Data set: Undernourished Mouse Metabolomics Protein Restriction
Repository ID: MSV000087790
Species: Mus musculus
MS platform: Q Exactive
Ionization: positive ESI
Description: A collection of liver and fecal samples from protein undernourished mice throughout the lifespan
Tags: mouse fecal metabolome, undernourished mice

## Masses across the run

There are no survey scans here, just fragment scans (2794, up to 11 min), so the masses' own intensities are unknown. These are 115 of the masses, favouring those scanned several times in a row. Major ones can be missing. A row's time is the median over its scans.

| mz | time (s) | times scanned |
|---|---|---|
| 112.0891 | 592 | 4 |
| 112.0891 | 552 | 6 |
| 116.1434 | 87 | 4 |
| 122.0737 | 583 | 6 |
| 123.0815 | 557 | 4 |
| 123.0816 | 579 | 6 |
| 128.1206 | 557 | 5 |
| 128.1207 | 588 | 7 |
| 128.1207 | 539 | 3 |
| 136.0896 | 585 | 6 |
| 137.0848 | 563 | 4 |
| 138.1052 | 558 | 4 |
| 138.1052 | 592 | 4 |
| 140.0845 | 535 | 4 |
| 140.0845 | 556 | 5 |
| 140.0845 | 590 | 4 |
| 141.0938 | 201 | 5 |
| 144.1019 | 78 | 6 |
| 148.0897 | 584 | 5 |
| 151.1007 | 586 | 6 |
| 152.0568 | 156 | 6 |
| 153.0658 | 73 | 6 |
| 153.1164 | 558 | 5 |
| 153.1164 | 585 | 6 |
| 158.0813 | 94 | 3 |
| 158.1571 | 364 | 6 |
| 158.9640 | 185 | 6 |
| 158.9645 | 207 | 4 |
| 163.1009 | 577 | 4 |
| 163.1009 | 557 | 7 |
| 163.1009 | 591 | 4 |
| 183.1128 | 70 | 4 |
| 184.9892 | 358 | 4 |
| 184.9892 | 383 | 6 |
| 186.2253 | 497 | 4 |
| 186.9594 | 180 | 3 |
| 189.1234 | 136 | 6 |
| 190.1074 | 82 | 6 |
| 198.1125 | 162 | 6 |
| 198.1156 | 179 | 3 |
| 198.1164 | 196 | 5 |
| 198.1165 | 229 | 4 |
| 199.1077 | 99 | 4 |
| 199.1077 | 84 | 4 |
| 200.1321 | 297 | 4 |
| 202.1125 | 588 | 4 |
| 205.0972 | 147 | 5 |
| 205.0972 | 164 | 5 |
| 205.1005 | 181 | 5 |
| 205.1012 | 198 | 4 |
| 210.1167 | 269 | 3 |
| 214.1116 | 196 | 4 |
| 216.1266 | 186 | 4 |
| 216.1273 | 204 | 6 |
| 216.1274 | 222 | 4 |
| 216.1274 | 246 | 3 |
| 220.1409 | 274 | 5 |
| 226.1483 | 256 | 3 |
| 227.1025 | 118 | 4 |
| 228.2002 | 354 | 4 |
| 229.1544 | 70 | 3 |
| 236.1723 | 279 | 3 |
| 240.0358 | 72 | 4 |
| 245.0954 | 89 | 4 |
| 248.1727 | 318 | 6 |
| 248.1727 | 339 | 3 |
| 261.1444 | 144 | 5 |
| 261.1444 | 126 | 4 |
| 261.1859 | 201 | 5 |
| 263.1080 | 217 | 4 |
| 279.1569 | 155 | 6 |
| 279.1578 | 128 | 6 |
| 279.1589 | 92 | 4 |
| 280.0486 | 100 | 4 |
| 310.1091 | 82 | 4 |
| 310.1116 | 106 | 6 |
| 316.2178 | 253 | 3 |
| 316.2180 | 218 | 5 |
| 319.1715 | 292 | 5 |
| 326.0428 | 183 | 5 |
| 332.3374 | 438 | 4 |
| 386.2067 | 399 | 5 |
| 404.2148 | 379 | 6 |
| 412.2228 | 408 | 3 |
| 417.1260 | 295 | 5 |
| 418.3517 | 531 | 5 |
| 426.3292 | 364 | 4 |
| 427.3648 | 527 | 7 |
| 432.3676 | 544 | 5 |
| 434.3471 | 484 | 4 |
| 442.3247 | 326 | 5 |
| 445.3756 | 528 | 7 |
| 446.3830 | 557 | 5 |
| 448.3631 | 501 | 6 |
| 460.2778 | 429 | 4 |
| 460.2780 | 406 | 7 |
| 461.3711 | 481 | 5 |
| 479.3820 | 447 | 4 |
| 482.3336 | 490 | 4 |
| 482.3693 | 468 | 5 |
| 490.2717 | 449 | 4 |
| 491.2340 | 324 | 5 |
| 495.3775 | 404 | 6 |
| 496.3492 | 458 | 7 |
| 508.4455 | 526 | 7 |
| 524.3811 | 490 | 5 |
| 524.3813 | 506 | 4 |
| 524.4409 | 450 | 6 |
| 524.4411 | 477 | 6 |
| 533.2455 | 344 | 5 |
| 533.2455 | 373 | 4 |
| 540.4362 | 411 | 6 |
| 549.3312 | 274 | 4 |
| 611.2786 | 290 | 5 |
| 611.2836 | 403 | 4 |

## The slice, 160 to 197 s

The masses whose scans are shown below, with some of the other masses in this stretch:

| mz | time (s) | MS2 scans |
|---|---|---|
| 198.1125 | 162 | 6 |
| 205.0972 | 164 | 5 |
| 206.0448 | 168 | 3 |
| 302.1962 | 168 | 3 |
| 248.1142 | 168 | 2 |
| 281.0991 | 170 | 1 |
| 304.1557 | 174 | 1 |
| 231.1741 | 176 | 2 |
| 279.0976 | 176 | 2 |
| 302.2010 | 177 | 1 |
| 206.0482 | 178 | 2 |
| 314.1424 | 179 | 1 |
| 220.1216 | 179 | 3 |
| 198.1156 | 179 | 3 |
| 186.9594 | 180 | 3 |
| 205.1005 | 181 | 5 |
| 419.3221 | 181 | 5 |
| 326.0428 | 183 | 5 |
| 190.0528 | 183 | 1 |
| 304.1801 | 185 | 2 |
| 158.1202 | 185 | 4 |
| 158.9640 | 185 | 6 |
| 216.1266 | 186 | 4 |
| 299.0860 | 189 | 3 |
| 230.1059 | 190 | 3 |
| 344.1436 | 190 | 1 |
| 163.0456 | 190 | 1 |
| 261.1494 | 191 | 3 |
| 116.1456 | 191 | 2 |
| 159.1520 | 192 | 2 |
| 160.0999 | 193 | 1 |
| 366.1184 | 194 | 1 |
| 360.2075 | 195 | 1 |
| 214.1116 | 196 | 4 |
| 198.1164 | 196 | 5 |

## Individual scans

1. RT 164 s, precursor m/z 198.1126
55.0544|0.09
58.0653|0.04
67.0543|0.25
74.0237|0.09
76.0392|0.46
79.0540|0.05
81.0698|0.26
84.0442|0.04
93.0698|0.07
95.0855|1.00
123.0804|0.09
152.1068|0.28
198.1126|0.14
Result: Composition C10H16NO3+; not identified further. (p = 1.00). Likely class: Carboxylic acids and derivatives.
Annotated peaks:
- 55.0544 C4H7+
- 67.0543 C5H7+
- 74.0237 C2H4NO2+
- 76.0392 C2H6NO2+
- 79.0540 C6H7+
- 81.0698 C6H9+
- 84.0442 C4H6NO+
- 93.0698 C7H9+
- 95.0855 C7H11+
- 123.0804 C8H11O+
- 152.1068 C9H14NO+
- 198.1126 precursor

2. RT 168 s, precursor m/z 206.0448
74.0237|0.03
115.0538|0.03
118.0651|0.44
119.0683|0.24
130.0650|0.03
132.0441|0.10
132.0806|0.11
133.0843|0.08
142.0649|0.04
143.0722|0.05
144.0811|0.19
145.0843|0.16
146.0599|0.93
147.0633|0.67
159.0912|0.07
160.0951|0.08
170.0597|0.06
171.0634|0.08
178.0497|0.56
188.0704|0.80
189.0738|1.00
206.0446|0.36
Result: Ion formula probably C10H8NO4+. Some main peaks are unassigned, so the spectrum may be mixed.

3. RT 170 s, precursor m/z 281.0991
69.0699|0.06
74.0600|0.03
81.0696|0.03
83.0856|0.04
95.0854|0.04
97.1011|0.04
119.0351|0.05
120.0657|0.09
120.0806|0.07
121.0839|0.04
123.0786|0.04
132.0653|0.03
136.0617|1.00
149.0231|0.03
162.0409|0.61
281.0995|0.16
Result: [M+H]+ of C10H12N6O4; best candidate, uncertain: 3-hydroxy-2-(7H-purin-6-ylcarbamoylamino)butanoic acid, CC(O)C(NC(=O)Nc1ncnc2nc[nH]c12)C(=O)O. (p = 0.63).
Annotated peaks:
- 69.0699 C5H9+
- 119.0351 C5H3N4+
- 120.0657 C4H10NO3+
- 136.0617 C5H6N5+
- 162.0409 C6H4N5O+
- 281.0995 precursor
Ranked candidates for C10H12N6O4 [M+H]+:
- 0.63 3-hydroxy-2-(7H-purin-6-ylcarbamoylamino)butanoic acid, CC(O)C(NC(=O)Nc1ncnc2nc[nH]c12)C(=O)O
- 0.37 something else

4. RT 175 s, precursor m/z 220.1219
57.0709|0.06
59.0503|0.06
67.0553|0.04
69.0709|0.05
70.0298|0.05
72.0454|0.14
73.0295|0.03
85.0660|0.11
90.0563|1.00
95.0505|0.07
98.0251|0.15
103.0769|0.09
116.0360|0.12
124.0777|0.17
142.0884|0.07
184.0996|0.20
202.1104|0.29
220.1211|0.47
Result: Neutral losses: H2O to 202.1104, 2 H2O to 184.0996.

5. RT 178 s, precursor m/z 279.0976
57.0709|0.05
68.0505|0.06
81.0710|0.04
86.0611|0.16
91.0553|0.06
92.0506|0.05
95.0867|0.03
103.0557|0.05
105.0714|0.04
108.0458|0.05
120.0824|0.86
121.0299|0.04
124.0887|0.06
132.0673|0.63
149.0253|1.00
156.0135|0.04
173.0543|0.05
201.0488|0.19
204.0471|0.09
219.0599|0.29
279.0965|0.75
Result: Ion formula probably C13H15N2O5+. The call may need more than this one scan. (p = 0.74).
Annotated peaks:
- 132.0673 C8H8N2+•
- 279.0965 precursor

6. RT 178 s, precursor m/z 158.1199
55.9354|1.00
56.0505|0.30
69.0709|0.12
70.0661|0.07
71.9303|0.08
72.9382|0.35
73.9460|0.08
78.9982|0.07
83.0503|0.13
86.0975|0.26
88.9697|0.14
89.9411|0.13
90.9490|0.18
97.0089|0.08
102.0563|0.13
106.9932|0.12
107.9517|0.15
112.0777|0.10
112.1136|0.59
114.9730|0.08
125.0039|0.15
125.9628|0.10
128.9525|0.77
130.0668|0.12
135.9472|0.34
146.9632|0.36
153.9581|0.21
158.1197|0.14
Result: Neutral losses: CH2O2 to 112.1136, C2H6O to 112.0777, C4H8 to 102.0563.

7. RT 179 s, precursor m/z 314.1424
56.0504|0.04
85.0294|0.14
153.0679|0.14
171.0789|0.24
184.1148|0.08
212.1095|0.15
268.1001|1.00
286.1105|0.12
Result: Neutral losses: C2H4 to 286.1105, C2H6O to 268.1001. Formula candidates: C15H24NO4S+ 0.40.

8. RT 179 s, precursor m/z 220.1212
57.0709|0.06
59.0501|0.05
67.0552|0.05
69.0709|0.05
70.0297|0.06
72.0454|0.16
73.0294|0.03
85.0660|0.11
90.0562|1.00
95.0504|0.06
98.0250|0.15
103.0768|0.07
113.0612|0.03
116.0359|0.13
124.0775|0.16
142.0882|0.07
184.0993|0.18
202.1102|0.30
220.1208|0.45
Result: Neutral losses: H2O to 202.1102, 2 H2O to 184.0993.

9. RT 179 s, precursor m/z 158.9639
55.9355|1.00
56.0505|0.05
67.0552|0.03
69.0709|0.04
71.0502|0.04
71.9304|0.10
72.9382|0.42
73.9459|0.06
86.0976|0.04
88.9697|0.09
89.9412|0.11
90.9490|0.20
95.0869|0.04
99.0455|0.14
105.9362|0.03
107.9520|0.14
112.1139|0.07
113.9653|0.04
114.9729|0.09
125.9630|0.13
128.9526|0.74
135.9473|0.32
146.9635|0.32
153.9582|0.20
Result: Likely salt cluster ion. (p = 0.80)

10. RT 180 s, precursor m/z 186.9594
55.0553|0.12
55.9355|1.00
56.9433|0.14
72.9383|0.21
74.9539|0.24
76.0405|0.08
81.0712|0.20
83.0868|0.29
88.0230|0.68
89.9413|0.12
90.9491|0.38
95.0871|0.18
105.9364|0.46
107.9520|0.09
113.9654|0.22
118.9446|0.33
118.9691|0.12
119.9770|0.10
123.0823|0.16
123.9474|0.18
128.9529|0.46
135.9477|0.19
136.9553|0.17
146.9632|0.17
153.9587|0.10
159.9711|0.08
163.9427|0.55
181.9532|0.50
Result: Likely inorganic or metal-containing ion. (p = 0.80)

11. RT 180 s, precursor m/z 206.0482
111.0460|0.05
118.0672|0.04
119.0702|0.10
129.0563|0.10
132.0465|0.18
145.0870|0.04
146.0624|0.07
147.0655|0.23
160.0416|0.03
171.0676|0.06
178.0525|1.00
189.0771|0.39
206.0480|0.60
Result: Neutral losses: CO to 178.0525. Fragments with one fitting formula: 119.0702 C5H11O3+.

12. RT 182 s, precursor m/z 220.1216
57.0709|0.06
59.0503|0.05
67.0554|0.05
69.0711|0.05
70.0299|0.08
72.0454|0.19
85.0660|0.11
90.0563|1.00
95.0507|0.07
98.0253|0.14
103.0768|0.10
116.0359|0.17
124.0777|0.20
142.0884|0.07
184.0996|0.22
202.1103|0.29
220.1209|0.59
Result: Neutral losses: H2O to 202.1103, 2 H2O to 184.0996.

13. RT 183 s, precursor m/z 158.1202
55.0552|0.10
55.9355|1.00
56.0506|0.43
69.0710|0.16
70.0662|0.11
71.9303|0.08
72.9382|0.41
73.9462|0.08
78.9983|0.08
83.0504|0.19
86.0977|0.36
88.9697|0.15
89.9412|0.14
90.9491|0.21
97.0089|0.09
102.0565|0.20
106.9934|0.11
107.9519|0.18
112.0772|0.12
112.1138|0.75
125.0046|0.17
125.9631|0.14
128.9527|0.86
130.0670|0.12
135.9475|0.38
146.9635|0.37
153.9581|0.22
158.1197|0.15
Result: Neutral losses: CH2O2 to 112.1138, C2H6O to 112.0772, C4H8 to 102.0565.

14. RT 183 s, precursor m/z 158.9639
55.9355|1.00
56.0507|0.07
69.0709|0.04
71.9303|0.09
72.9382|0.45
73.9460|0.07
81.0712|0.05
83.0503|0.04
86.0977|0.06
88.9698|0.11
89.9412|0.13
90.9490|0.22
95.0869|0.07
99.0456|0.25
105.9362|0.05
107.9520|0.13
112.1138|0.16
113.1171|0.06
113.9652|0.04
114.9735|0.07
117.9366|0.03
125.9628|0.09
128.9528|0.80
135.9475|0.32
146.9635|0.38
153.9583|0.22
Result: Likely salt cluster ion. (p = 0.80)

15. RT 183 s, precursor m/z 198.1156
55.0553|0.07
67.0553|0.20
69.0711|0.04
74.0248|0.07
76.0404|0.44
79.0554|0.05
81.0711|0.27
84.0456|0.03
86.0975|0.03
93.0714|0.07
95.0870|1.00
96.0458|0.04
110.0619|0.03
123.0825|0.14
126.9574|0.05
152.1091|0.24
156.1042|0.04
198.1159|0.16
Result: Neutral losses: CH2O2 to 152.1091, C2H5NO2 to 123.0825.

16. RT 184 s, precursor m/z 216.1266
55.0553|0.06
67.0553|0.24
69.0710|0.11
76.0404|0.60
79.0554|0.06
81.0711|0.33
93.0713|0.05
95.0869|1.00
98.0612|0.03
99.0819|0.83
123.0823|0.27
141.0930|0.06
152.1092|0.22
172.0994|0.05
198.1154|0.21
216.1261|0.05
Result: Neutral losses: H2O to 198.1154, CH2O2 + H2O to 152.1092.

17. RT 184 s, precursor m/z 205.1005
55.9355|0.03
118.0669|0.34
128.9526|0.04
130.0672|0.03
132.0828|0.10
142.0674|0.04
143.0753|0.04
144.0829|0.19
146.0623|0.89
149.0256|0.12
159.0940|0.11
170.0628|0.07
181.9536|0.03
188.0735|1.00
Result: Neutral losses: NH3 to 188.0735, CH2O2 to 159.0940.

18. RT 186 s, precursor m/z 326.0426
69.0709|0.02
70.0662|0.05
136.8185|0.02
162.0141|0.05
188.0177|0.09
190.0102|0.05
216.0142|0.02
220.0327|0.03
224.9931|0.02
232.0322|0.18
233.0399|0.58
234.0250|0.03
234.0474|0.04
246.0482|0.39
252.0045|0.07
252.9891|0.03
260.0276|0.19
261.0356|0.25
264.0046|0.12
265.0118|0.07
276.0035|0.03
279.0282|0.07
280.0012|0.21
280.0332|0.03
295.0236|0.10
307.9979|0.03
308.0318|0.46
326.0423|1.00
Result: Neutral losses: H2O to 308.0318, C2H6O to 280.0012.

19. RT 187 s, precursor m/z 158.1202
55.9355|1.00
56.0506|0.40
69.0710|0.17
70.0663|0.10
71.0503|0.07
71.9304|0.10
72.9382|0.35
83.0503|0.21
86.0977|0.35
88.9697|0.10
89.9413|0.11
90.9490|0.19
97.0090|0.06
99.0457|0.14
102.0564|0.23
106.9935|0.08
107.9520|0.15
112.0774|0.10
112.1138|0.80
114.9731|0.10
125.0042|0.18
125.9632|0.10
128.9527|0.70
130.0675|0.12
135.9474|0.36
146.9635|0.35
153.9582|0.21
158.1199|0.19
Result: Neutral losses: CH2O2 to 112.1138, C4H8 to 102.0564, C3H9N to 99.0457.

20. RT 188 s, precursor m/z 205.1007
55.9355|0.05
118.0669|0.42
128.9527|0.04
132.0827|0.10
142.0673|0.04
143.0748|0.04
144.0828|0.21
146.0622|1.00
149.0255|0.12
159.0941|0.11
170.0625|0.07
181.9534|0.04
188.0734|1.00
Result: Neutral losses: NH3 to 188.0734, CH2O2 to 159.0941.

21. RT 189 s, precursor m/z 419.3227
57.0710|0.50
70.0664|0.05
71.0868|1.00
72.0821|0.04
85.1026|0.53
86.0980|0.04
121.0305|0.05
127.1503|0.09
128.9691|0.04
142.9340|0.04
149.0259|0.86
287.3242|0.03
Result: Ion formula probably C20H43N4O5+. This ion alone may not settle the call.

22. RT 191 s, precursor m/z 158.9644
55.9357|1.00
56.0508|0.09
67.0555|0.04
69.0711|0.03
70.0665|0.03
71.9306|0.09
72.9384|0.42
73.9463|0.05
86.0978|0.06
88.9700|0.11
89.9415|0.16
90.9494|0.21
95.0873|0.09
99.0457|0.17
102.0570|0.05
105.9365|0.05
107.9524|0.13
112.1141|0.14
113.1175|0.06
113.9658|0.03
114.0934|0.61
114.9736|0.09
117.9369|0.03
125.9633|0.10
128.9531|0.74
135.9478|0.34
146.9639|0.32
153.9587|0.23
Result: Likely salt cluster ion. (p = 0.80)

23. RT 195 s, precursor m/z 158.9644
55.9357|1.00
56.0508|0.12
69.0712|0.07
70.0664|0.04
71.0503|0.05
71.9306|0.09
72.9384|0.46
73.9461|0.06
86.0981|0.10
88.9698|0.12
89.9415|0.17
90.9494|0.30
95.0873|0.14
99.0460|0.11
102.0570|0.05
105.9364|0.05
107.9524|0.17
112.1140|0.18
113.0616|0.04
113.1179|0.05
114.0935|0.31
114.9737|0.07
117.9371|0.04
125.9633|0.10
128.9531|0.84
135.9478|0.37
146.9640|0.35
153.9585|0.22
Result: Likely salt cluster ion. (p = 0.80)

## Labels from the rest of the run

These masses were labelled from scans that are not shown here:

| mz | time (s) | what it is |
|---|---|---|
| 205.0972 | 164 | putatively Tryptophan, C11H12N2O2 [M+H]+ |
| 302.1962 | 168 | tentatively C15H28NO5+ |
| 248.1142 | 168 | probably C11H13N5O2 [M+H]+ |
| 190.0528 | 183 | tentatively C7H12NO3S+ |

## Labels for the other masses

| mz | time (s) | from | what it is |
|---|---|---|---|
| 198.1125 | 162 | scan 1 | C10H16NO3+ |
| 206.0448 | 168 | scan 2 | tentatively C10H8NO4+ (the spectrum may be mixed) |
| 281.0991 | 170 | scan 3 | tentatively 3-hydroxy-2-(7H-purin-6-ylcarbamoylamino)butanoic acid, C10H12N6O4 [M+H]+ |
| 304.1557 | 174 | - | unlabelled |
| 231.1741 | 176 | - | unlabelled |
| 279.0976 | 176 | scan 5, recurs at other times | tentatively C13H15N2O5+ (perhaps background, or a peak's tail) |
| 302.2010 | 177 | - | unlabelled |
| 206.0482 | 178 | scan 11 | unlabelled |
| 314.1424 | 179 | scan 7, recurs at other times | unlabelled (perhaps background, or a peak's tail) |
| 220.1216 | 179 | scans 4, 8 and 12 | unlabelled |
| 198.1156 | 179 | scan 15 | unlabelled |
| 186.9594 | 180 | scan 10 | probably an inorganic or metal-containing ion |
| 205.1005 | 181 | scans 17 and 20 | unlabelled |
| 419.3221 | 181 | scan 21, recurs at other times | tentatively C20H43N4O5+ (perhaps background, or a peak's tail) |
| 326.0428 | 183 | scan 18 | unlabelled |
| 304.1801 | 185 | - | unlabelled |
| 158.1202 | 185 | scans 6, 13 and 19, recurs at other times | unlabelled (perhaps background, or a peak's tail) |
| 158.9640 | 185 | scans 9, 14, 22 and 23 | probably a salt cluster ion |
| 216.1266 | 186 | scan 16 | unlabelled |
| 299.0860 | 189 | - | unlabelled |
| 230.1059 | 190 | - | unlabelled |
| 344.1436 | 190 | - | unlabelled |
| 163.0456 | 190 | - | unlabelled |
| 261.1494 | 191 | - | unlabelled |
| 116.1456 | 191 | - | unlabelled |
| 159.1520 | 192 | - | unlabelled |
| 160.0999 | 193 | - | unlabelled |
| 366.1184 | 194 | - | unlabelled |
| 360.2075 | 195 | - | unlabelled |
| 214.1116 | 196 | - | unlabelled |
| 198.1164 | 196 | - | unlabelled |